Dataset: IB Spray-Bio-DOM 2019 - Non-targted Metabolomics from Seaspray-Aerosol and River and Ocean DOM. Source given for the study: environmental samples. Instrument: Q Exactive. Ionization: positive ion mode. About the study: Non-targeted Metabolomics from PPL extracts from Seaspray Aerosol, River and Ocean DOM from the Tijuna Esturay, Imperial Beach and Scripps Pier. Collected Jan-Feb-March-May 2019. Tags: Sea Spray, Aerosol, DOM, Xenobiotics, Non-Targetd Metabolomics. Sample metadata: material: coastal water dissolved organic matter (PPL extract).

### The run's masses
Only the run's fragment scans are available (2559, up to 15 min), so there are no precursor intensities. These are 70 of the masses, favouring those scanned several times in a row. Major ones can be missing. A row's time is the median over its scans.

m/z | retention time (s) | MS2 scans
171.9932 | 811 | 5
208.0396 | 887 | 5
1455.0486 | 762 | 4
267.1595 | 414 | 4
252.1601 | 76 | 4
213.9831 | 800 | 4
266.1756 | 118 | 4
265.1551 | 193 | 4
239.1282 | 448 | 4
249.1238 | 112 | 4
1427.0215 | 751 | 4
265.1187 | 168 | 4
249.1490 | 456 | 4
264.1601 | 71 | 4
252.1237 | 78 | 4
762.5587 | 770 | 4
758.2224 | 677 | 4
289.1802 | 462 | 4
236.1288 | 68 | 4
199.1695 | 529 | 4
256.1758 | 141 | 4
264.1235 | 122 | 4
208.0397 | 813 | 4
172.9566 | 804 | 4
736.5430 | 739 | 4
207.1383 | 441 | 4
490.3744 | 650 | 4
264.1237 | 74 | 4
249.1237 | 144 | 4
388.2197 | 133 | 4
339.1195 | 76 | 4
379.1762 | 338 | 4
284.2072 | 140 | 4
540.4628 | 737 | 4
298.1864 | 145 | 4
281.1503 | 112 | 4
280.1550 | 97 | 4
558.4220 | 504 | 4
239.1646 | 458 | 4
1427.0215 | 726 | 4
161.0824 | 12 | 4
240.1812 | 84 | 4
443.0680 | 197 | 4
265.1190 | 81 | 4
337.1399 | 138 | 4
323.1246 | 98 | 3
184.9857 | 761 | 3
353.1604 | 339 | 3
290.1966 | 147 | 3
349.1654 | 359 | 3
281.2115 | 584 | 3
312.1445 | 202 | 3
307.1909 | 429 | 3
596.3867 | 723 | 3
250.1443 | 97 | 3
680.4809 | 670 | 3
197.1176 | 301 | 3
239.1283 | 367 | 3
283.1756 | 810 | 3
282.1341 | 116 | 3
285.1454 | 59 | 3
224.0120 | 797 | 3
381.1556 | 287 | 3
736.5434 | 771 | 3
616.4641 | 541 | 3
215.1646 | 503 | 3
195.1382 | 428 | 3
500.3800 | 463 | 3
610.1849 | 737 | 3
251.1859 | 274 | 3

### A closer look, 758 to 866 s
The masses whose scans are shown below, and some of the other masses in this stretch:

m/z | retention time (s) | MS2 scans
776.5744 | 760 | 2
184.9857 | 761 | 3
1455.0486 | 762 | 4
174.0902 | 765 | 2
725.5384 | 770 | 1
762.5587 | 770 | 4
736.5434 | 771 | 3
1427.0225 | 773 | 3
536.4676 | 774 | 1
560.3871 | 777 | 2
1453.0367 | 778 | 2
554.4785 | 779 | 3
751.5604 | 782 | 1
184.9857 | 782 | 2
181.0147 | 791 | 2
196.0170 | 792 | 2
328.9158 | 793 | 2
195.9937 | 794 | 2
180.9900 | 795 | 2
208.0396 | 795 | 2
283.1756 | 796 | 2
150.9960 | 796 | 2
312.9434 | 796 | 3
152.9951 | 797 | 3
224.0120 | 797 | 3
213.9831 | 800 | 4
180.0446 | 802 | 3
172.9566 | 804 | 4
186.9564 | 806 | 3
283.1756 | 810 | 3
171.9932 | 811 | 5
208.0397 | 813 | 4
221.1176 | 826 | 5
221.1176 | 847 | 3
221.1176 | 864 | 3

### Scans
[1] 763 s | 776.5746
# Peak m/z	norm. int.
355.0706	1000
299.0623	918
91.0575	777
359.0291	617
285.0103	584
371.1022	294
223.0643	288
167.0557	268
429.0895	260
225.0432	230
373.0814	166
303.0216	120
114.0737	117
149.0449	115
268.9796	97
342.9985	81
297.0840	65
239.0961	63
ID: Likely siloxane background ion. Confidence 0.95.

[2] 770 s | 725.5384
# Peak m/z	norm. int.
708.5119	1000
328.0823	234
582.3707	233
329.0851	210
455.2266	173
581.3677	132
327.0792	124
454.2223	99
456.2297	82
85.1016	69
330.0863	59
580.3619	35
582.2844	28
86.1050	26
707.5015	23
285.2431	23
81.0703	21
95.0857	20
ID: Losses from the precursor: NH3 to 708.5119. Low-mass fragments fit 85.1016 C6H13+.

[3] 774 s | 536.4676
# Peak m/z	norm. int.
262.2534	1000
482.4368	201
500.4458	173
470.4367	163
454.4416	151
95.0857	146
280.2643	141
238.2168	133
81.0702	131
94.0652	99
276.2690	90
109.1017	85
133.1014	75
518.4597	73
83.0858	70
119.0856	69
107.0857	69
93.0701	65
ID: Lipid Cer 33:3;O3 (C33H61NO4, [M+H]+); chains and positions are not fixed. Confidence 0.91.
Assigned peaks: 500.4458 = C33H58NO2+ (loss of 2 H2O); 482.4368 = C33H56NO+ (loss of 3 H2O); 470.4367 = C32H56NO+; 454.4416 = C32H56N+; 280.2643 = C18H34NO+; 276.2690 = C19H34N+; 262.2534 = C18H32N+; 238.2168 = C15H28NO+; 133.1014 = C10H13+; 119.0856 = C9H11+; 109.1017 = C8H13+; 107.0857 = C8H11+; 95.0857 = C7H11+; 94.0652 = C6H8N+; 93.0701 = C7H9+; 83.0858 = C6H11+; 81.0702 = C6H9+

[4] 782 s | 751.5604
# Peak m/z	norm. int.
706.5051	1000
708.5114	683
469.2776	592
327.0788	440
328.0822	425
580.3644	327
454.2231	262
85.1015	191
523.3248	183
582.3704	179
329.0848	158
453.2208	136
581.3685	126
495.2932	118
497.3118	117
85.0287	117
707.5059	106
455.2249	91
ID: Low-mass fragments fit 85.1015 C6H13+, 85.0287 C4H5O2+.

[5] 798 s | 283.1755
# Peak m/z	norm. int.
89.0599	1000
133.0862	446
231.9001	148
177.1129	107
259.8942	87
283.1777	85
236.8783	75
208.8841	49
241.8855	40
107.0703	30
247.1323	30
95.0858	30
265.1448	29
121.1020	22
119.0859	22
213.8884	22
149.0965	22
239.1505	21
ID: Level 3: C12H26O7 | [M+H]+ | Hexaethylene glycol or isomer | OCCOCCOCCOCCOCCOCCO. Class: Organic oxygen compounds / Organooxygen compounds.
Assigned peaks: 283.1777 = C12H27O7+ precursor; 177.1129 = C8H17O4+; 133.0862 = C6H13O3+; 89.0599 = C4H9O2+

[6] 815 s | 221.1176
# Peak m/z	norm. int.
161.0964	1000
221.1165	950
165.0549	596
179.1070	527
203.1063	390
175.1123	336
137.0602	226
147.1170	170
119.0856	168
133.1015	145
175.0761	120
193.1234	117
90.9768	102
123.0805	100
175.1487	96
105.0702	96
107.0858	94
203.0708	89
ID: Ion formula C13H17O3+; adduct and structure open. Confidence 1.00.
Assigned peaks: 221.1165 = C13H17O3+ precursor; 203.1063 = C13H15O2+ (loss of H2O); 193.1234 = C12H17O2+ (loss of CO); 179.1070 = C11H15O2+ (loss of C2H2O); 175.1123 = C12H15O+ (loss of CH2O2); 175.0761 = C11H11O2+ (loss of C2H6O); 165.0549 = C9H9O3+ (loss of C4H8); 161.0964 = C11H13O+ (loss of C2H4O2); 147.1170 = C11H15+ (loss of C2H2O3); 137.0602 = C8H9O2+ (loss of C5H8O); 133.1015 = C10H13+ (loss of C3H4O3); 123.0805 = C8H11O+ (loss of C5H6O2); 119.0856 = C9H11+; 107.0858 = C8H11+; 105.0702 = C8H9+
Chance of each structure for C13H16O3 [M+H]+: CC(=O)C=CC12OC1(C)C=CC(=O)C2(C)C 0.11; none of these 0.89

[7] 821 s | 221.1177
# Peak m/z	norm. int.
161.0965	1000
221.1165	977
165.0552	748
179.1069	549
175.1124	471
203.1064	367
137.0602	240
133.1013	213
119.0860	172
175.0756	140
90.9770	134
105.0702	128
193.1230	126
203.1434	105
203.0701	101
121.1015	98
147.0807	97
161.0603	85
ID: Likely formula C13H16O3 ([M+H]+, ion C13H17O3+). Confidence 0.78.
Assigned peaks: 221.1165 = C13H17O3+ precursor; 203.1064 = C13H15O2+ (loss of H2O); 193.1230 = C12H17O2+ (loss of CO); 179.1069 = C11H15O2+ (loss of C2H2O); 175.1124 = C12H15O+ (loss of CH2O2); 175.0756 = C11H11O2+ (loss of C2H6O); 165.0552 = C9H9O3+ (loss of C4H8); 161.0965 = C11H13O+ (loss of C2H4O2); 161.0603 = C10H9O2+ (loss of C3H8O); 147.0807 = C10H11O+ (loss of C3H6O2); 137.0602 = C8H9O2+ (loss of C5H8O); 133.1013 = C10H13+ (loss of C3H4O3); 121.1015 = C9H13+; 119.0860 = C9H11+; 105.0702 = C8H9+
Chance of each structure for C13H16O3 [M+H]+: CC(=O)C=CC12OC1(C)C=CC(=O)C2(C)C 0.21; 7-tert-butyl-1-oxaspiro[4.5]deca-6,9-diene-2,8-dione, CC(C)(C)C1=CC2(C=CC1=O)CCC(=O)O2 0.05; none of these 0.74

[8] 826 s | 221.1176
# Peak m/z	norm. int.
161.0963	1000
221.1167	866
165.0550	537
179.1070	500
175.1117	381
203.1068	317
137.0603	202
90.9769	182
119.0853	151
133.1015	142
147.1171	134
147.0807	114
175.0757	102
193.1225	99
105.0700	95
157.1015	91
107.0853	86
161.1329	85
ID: Likely formula C13H16O3 ([M+H]+, ion C13H17O3+). Confidence 0.78.
Assigned peaks: 221.1167 = C13H17O3+ precursor; 203.1068 = C13H15O2+ (loss of H2O); 193.1225 = C12H17O2+ (loss of CO); 179.1070 = C11H15O2+ (loss of C2H2O); 175.1117 = C12H15O+ (loss of CH2O2); 175.0757 = C11H11O2+ (loss of C2H6O); 165.0550 = C9H9O3+ (loss of C4H8); 161.0963 = C11H13O+ (loss of C2H4O2); 157.1015 = C12H13+ (loss of CH2O2 + H2O); 147.1171 = C11H15+ (loss of C2H2O3); 147.0807 = C10H11O+ (loss of C3H6O2); 137.0603 = C8H9O2+ (loss of C5H8O); 133.1015 = C10H13+ (loss of C3H4O3); 119.0853 = C9H11+; 107.0853 = C8H11+; 105.0700 = C8H9+
Chance of each structure for C13H16O3 [M+H]+: CC(=O)C=CC12OC1(C)C=CC(=O)C2(C)C 0.21; 7-tert-butyl-1-oxaspiro[4.5]deca-6,9-diene-2,8-dione, CC(C)(C)C1=CC2(C=CC1=O)CCC(=O)O2 0.05; none of these 0.74

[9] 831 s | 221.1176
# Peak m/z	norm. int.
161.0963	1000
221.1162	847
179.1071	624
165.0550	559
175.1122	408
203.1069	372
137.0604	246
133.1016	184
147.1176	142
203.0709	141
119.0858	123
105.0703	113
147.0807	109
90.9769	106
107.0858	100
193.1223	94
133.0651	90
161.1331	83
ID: Likely formula C13H16O3 ([M+H]+, ion C13H17O3+). Confidence 0.78.
Assigned peaks: 221.1162 = C13H17O3+ precursor; 203.1069 = C13H15O2+ (loss of H2O); 193.1223 = C12H17O2+ (loss of CO); 179.1071 = C11H15O2+ (loss of C2H2O); 175.1122 = C12H15O+ (loss of CH2O2); 165.0550 = C9H9O3+ (loss of C4H8); 161.0963 = C11H13O+ (loss of C2H4O2); 147.1176 = C11H15+ (loss of C2H2O3); 147.0807 = C10H11O+ (loss of C3H6O2); 137.0604 = C8H9O2+ (loss of C5H8O); 133.1016 = C10H13+ (loss of C3H4O3); 133.0651 = C9H9O+ (loss of C4H8O2); 119.0858 = C9H11+; 107.0858 = C8H11+; 105.0703 = C8H9+
Chance of each structure for C13H16O3 [M+H]+: CC(=O)C=CC12OC1(C)C=CC(=O)C2(C)C 0.21; 7-tert-butyl-1-oxaspiro[4.5]deca-6,9-diene-2,8-dione, CC(C)(C)C1=CC2(C=CC1=O)CCC(=O)O2 0.05; none of these 0.74

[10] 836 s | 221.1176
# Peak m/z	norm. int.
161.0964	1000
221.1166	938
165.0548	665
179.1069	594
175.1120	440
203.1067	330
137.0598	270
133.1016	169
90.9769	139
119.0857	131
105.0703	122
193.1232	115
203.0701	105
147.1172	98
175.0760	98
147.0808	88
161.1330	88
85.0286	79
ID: Likely formula C13H16O3 ([M+H]+, ion C13H17O3+). Confidence 0.79.
Assigned peaks: 221.1166 = C13H17O3+ precursor; 203.1067 = C13H15O2+ (loss of H2O); 193.1232 = C12H17O2+ (loss of CO); 179.1069 = C11H15O2+ (loss of C2H2O); 175.1120 = C12H15O+ (loss of CH2O2); 175.0760 = C11H11O2+ (loss of C2H6O); 165.0548 = C9H9O3+ (loss of C4H8); 161.0964 = C11H13O+ (loss of C2H4O2); 147.1172 = C11H15+ (loss of C2H2O3); 147.0808 = C10H11O+ (loss of C3H6O2); 137.0598 = C8H9O2+ (loss of C5H8O); 133.1016 = C10H13+ (loss of C3H4O3); 119.0857 = C9H11+; 105.0703 = C8H9+; 85.0286 = C4H5O2+
Chance of each structure for C13H16O3 [M+H]+: CC(=O)C=CC12OC1(C)C=CC(=O)C2(C)C 0.21; 7-tert-butyl-1-oxaspiro[4.5]deca-6,9-diene-2,8-dione, CC(C)(C)C1=CC2(C=CC1=O)CCC(=O)O2 0.05; none of these 0.74

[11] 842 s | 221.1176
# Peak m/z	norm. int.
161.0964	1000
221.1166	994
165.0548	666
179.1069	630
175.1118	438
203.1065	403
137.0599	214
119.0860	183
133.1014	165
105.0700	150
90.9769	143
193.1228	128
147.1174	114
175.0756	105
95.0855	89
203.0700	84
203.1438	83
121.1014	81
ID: Likely formula C13H16O3 ([M+H]+, ion C13H17O3+). Confidence 0.79.
Assigned peaks: 221.1166 = C13H17O3+ precursor; 203.1065 = C13H15O2+ (loss of H2O); 193.1228 = C12H17O2+ (loss of CO); 179.1069 = C11H15O2+ (loss of C2H2O); 175.1118 = C12H15O+ (loss of CH2O2); 175.0756 = C11H11O2+ (loss of C2H6O); 165.0548 = C9H9O3+ (loss of C4H8); 161.0964 = C11H13O+ (loss of C2H4O2); 147.1174 = C11H15+ (loss of C2H2O3); 137.0599 = C8H9O2+ (loss of C5H8O); 133.1014 = C10H13+ (loss of C3H4O3); 121.1014 = C9H13+; 119.0860 = C9H11+; 105.0700 = C8H9+; 95.0855 = C7H11+
Chance of each structure for C13H16O3 [M+H]+: CC(=O)C=CC12OC1(C)C=CC(=O)C2(C)C 0.21; 7-tert-butyl-1-oxaspiro[4.5]deca-6,9-diene-2,8-dione, CC(C)(C)C1=CC2(C=CC1=O)CCC(=O)O2 0.05; none of these 0.74

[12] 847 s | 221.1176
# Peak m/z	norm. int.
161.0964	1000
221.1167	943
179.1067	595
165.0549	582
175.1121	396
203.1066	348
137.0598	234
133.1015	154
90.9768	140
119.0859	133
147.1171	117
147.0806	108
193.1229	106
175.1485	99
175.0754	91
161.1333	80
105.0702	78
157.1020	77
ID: Likely formula C13H16O3 ([M+H]+, ion C13H17O3+). Confidence 0.79.
Assigned peaks: 221.1167 = C13H17O3+ precursor; 203.1066 = C13H15O2+ (loss of H2O); 193.1229 = C12H17O2+ (loss of CO); 179.1067 = C11H15O2+ (loss of C2H2O); 175.1121 = C12H15O+ (loss of CH2O2); 175.0754 = C11H11O2+ (loss of C2H6O); 165.0549 = C9H9O3+ (loss of C4H8); 161.0964 = C11H13O+ (loss of C2H4O2); 157.1020 = C12H13+ (loss of CH2O2 + H2O); 147.1171 = C11H15+ (loss of C2H2O3); 147.0806 = C10H11O+ (loss of C3H6O2); 137.0598 = C8H9O2+ (loss of C5H8O); 133.1015 = C10H13+ (loss of C3H4O3); 119.0859 = C9H11+; 105.0702 = C8H9+
Chance of each structure for C13H16O3 [M+H]+: CC(=O)C=CC12OC1(C)C=CC(=O)C2(C)C 0.21; 7-tert-butyl-1-oxaspiro[4.5]deca-6,9-diene-2,8-dione, CC(C)(C)C1=CC2(C=CC1=O)CCC(=O)O2 0.05; none of these 0.74

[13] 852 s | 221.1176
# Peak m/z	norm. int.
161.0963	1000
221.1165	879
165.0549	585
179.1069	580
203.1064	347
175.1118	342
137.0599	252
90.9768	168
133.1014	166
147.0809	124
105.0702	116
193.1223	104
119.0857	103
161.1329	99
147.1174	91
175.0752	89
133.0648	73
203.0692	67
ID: Likely formula C13H16O3 ([M+H]+, ion C13H17O3+). Confidence 0.79.
Assigned peaks: 221.1165 = C13H17O3+ precursor; 203.1064 = C13H15O2+ (loss of H2O); 193.1223 = C12H17O2+ (loss of CO); 179.1069 = C11H15O2+ (loss of C2H2O); 175.1118 = C12H15O+ (loss of CH2O2); 175.0752 = C11H11O2+ (loss of C2H6O); 165.0549 = C9H9O3+ (loss of C4H8); 161.0963 = C11H13O+ (loss of C2H4O2); 147.1174 = C11H15+ (loss of C2H2O3); 147.0809 = C10H11O+ (loss of C3H6O2); 137.0599 = C8H9O2+ (loss of C5H8O); 133.1014 = C10H13+ (loss of C3H4O3); 133.0648 = C9H9O+ (loss of C4H8O2); 119.0857 = C9H11+; 105.0702 = C8H9+
Chance of each structure for C13H16O3 [M+H]+: CC(=O)C=CC12OC1(C)C=CC(=O)C2(C)C 0.21; 7-tert-butyl-1-oxaspiro[4.5]deca-6,9-diene-2,8-dione, CC(C)(C)C1=CC2(C=CC1=O)CCC(=O)O2 0.05; none of these 0.74

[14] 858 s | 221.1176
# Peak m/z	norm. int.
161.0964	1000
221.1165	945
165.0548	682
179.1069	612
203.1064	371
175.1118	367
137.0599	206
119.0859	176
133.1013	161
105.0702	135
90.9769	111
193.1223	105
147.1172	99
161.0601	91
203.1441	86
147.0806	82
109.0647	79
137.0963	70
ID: Likely formula C13H16O3 ([M+H]+, ion C13H17O3+). Confidence 0.79.
Assigned peaks: 221.1165 = C13H17O3+ precursor; 203.1064 = C13H15O2+ (loss of H2O); 193.1223 = C12H17O2+ (loss of CO); 179.1069 = C11H15O2+ (loss of C2H2O); 175.1118 = C12H15O+ (loss of CH2O2); 165.0548 = C9H9O3+ (loss of C4H8); 161.0964 = C11H13O+ (loss of C2H4O2); 161.0601 = C10H9O2+ (loss of C3H8O); 147.1172 = C11H15+ (loss of C2H2O3); 147.0806 = C10H11O+ (loss of C3H6O2); 137.0963 = C9H13O+ (loss of C4H4O2); 137.0599 = C8H9O2+ (loss of C5H8O); 133.1013 = C10H13+ (loss of C3H4O3); 119.0859 = C9H11+; 109.0647 = C7H9O+; 105.0702 = C8H9+
Chance of each structure for C13H16O3 [M+H]+: CC(=O)C=CC12OC1(C)C=CC(=O)C2(C)C 0.21; 7-tert-butyl-1-oxaspiro[4.5]deca-6,9-diene-2,8-dione, CC(C)(C)C1=CC2(C=CC1=O)CCC(=O)O2 0.05; none of these 0.74

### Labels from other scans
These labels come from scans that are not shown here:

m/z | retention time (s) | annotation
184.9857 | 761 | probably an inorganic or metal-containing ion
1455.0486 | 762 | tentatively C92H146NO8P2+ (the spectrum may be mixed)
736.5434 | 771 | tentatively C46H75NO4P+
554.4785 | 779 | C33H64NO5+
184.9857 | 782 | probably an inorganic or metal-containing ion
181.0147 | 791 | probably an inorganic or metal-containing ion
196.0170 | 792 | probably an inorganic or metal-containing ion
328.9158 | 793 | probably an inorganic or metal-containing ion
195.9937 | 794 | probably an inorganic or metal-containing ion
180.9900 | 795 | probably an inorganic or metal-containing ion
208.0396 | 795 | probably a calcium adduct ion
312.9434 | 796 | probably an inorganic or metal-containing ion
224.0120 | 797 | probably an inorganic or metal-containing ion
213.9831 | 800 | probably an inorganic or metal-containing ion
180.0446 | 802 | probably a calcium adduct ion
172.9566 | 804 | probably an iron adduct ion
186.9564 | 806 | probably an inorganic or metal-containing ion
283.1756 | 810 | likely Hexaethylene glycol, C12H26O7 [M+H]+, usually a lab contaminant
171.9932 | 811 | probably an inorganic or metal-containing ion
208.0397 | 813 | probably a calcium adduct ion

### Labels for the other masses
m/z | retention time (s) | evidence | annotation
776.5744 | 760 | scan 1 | probably a siloxane background ion
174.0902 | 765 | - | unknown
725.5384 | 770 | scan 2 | unknown
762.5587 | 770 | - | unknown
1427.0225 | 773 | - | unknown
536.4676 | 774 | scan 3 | Cer 33:3;O3, C33H61NO4 [M+H]+
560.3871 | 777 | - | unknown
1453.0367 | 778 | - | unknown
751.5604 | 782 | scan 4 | unknown
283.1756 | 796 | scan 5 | tentatively Hexaethylene glycol or an isomer, C12H26O7 [M+H]+, usually a lab contaminant
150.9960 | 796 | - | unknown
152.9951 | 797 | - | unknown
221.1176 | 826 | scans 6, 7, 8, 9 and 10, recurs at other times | probably C13H16O3 [M+H]+ (perhaps background, or a peak's tail)
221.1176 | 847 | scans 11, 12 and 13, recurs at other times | probably C13H16O3 [M+H]+ (perhaps background, or a peak's tail)
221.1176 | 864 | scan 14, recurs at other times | probably C13H16O3 [M+H]+ (perhaps background, or a peak's tail)